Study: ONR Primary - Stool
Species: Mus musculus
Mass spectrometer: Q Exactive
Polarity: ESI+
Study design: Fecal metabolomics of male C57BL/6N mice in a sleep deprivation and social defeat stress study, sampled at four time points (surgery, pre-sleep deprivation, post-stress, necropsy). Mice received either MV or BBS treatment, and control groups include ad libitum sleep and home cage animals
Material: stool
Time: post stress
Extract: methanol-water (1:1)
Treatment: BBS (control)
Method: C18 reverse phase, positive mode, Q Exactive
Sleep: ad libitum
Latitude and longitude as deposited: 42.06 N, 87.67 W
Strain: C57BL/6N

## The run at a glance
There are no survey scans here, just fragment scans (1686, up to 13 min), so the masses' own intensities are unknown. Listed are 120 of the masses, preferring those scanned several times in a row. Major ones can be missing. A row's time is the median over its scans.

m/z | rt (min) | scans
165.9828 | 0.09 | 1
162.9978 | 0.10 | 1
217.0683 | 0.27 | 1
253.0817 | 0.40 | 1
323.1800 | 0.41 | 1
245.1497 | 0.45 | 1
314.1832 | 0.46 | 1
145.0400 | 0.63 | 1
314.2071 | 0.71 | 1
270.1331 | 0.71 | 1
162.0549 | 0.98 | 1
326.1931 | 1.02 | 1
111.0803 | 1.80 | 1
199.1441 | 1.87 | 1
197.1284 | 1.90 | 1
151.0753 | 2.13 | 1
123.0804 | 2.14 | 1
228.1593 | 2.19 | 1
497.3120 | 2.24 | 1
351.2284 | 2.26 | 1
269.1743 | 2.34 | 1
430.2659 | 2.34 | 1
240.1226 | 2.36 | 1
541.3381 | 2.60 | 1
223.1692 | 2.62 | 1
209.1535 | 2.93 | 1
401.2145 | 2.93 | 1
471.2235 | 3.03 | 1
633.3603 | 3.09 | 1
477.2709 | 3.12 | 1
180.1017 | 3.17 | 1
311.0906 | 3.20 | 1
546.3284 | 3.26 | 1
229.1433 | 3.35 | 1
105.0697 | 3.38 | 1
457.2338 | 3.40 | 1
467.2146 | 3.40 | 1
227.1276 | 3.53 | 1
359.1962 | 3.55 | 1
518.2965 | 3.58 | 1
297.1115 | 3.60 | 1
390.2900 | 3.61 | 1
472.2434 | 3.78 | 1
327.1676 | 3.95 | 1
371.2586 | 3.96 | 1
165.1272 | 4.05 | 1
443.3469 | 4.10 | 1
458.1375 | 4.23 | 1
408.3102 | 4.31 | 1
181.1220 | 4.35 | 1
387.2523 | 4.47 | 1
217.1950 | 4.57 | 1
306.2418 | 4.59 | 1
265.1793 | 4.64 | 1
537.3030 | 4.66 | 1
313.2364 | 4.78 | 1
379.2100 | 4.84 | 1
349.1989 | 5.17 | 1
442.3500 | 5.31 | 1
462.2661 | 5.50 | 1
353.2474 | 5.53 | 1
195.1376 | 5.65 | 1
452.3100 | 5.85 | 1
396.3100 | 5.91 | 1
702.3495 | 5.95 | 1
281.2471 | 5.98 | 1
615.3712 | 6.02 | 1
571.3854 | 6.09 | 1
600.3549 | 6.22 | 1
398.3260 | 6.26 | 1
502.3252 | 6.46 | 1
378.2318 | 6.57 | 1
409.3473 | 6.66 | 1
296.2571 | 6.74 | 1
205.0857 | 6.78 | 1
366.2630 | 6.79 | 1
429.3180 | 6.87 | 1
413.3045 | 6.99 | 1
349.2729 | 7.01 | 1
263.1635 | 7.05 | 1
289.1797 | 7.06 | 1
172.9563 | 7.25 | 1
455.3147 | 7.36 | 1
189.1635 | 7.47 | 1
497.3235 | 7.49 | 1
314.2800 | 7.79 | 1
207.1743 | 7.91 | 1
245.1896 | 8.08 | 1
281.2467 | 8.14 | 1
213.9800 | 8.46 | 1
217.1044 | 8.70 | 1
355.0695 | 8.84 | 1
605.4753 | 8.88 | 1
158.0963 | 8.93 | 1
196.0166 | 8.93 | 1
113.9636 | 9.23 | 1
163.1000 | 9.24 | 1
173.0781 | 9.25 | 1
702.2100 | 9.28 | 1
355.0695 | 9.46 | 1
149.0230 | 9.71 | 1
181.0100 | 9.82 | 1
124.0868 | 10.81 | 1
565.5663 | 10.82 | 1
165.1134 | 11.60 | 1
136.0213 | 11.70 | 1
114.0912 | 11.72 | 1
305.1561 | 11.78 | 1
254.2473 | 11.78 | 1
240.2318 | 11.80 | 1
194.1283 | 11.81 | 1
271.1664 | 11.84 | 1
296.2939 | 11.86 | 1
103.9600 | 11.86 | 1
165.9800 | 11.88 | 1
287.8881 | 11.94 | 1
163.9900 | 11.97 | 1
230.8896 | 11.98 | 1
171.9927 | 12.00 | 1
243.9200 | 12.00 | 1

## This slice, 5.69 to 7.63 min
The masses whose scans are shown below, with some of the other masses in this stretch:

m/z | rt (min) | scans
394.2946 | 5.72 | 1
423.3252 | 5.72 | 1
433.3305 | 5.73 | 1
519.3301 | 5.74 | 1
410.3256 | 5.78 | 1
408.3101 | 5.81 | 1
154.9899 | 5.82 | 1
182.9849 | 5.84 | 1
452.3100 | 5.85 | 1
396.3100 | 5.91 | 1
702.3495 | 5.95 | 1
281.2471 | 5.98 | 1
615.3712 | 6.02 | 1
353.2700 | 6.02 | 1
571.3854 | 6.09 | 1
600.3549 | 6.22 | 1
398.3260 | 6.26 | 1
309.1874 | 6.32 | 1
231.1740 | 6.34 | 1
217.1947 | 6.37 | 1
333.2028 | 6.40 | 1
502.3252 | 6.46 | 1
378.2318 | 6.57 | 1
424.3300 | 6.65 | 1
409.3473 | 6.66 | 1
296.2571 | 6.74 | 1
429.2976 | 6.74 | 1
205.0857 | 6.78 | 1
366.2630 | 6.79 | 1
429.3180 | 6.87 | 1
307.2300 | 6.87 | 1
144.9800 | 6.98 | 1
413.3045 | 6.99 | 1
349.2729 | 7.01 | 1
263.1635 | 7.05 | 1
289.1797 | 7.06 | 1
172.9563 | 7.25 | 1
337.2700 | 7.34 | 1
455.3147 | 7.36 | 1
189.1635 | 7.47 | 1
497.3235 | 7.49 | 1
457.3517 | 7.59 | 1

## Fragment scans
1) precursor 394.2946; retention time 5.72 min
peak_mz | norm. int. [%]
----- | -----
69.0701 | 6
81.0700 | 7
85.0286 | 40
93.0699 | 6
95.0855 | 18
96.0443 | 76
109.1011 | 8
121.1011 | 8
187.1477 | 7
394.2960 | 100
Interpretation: Tentative composition C23H40NO4+. (p = 0.79)

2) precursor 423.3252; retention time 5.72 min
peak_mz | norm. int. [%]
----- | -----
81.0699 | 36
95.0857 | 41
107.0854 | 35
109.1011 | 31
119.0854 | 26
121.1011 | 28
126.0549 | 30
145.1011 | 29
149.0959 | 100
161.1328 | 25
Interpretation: Tentative composition C29H43O2+. (p = 0.78)

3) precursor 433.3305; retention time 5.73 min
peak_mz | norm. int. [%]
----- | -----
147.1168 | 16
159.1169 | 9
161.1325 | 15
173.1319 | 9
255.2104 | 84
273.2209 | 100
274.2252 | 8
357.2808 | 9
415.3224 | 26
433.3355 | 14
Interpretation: Tentatively Barbourgenin, CC1C2C(CC3C4CCC5CC(O)CCC5(C)C4CCC32C)OC12CCC(CO)CO2 or a related isomer (C27H44O4, [M+H]+). (p = 0.50)

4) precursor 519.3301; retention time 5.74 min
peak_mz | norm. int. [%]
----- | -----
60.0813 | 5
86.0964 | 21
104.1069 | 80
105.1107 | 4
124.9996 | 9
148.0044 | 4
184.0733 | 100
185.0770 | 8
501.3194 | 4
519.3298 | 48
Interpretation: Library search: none. No confident formula. Fragments with one fitting formula: 104.1069 C5H14NO+, 86.0964 C5H12N+. Often a marker: 104.1069 (choline); isomers are possible.

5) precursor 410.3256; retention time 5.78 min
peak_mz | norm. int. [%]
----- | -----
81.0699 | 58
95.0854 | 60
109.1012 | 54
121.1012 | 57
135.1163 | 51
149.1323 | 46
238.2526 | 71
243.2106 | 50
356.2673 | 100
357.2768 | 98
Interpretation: Peaks explained: 238.2526 C16H32N+, 135.1163 C10H15+, 121.1012 C9H13+, 109.1012 C8H13+, 95.0854 C7H11+, 81.0699 C6H9+. Ion formula C24H44NO4+; adduct and structure open. (p = 1.00)

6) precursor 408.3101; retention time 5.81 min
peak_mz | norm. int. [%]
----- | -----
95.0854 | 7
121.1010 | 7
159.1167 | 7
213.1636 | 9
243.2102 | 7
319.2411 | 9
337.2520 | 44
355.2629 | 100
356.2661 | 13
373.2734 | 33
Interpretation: Fragment formulas: 355.2629 C24H35O2+, 337.2520 C24H33O+. Tentatively 7alpha-hydroxy-3-oxo-5beta-cholan-24-oate, CC(CCC(=O)O)C1CCC2C3C(O)CC4CC(=O)CCC4(C)C3CCC12C or a related isomer (C24H38O4, [M+NH4]+). (p = 0.68) Class: Steroids and steroid derivatives.

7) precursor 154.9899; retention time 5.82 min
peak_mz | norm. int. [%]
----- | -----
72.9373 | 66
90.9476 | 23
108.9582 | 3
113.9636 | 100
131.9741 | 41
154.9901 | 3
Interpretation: Reads as inorganic or metal-containing ion. (p = 0.80)

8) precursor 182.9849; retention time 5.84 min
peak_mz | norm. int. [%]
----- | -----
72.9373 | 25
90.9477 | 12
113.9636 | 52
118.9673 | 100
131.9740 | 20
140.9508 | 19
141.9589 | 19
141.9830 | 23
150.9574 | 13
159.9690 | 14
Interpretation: Reads as inorganic or metal-containing ion. (p = 0.80)

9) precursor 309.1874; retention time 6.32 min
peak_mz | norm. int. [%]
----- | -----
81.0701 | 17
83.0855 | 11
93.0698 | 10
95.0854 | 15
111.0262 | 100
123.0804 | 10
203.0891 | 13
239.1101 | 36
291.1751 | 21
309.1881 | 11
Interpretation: The ion is best explained as C18H29O2S+.

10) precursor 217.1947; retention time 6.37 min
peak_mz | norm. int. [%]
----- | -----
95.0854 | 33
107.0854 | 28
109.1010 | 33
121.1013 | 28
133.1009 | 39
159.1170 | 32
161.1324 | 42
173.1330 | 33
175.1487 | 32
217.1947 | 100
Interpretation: Ion formula C16H25+; adduct and structure open. This scan alone may not settle the call. (p = 0.98)

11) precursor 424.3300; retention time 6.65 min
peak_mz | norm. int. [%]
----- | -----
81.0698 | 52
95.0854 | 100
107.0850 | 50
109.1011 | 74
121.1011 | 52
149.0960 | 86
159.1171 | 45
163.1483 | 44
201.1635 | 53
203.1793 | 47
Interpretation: Tentative composition C29H43O2+. What was isolated is the M+1 isotope of that ion. (p = 0.88)

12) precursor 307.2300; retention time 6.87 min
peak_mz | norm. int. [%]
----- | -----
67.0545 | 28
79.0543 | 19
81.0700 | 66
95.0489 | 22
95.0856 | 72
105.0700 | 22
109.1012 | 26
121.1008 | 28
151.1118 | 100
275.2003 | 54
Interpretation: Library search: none. Ranked ion formulas (unconfirmed): C16H35O3S+, score 0.70. The first would be C16H34O3S as [M+H]+. Fragments with one fitting formula: 105.0700 C8H9+, 95.0856 C7H11+, 81.0700 C6H9+, 79.0543 C6H7+, 67.0545 C5H7+.

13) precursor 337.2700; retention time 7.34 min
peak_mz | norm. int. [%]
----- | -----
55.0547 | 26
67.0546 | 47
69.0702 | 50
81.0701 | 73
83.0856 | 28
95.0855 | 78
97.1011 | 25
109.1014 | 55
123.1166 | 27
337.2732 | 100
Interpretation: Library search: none. No confident formula. Fragments with one fitting formula: 109.1014 C8H13+, 95.0855 C7H11+, 81.0701 C6H9+, 69.0702 C5H9+, 67.0546 C5H7+.

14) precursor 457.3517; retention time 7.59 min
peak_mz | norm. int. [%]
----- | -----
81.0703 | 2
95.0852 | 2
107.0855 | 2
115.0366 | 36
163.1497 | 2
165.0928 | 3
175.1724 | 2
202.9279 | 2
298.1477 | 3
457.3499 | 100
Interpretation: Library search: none. No confident formula. Fragments with one fitting formula: 107.0855 C8H11+, 95.0852 C7H11+, 81.0703 C6H9+.

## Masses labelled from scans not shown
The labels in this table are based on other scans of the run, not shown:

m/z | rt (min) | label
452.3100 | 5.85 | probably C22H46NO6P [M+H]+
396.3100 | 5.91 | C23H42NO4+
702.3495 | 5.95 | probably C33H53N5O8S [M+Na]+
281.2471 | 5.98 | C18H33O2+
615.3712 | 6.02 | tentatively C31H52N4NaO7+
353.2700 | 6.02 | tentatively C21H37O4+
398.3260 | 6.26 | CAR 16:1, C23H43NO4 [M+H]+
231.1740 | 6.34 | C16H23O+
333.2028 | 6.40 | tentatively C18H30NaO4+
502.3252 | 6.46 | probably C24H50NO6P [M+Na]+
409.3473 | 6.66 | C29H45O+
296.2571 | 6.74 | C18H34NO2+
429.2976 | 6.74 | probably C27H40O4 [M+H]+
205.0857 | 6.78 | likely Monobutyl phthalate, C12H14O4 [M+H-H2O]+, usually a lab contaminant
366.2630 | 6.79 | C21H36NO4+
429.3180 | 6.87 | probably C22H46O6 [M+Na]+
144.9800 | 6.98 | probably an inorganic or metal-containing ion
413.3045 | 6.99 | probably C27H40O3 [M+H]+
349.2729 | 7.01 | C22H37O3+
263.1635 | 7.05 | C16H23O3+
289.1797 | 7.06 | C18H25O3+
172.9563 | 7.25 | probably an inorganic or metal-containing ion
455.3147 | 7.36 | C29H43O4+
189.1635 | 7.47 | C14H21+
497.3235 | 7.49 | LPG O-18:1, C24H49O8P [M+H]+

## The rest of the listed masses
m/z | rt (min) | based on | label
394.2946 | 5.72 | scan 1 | tentatively C23H40NO4+
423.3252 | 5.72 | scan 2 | tentatively C29H43O2+
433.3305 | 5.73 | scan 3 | tentatively Barbourgenin or an isomer, C27H44O4 [M+H]+
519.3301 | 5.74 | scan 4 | unlabelled
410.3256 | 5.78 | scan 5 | C24H44NO4+
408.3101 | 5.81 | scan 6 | tentatively 7alpha-hydroxy-3-oxo-5beta-cholan-24-oate or an isomer, C24H38O4 [M+NH4]+
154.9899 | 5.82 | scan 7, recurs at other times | probably an inorganic or metal-containing ion (perhaps background, or a peak's tail)
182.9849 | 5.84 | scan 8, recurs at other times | probably an inorganic or metal-containing ion (perhaps background, or a peak's tail)
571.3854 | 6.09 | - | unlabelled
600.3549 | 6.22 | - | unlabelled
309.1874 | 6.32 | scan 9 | C18H29O2S+
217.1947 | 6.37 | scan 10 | probably C16H25+
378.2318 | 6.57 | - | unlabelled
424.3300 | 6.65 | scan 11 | perhaps an isotope peak of C29H43O2+
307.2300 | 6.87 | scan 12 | unlabelled
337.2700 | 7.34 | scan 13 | unlabelled
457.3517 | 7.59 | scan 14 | unlabelled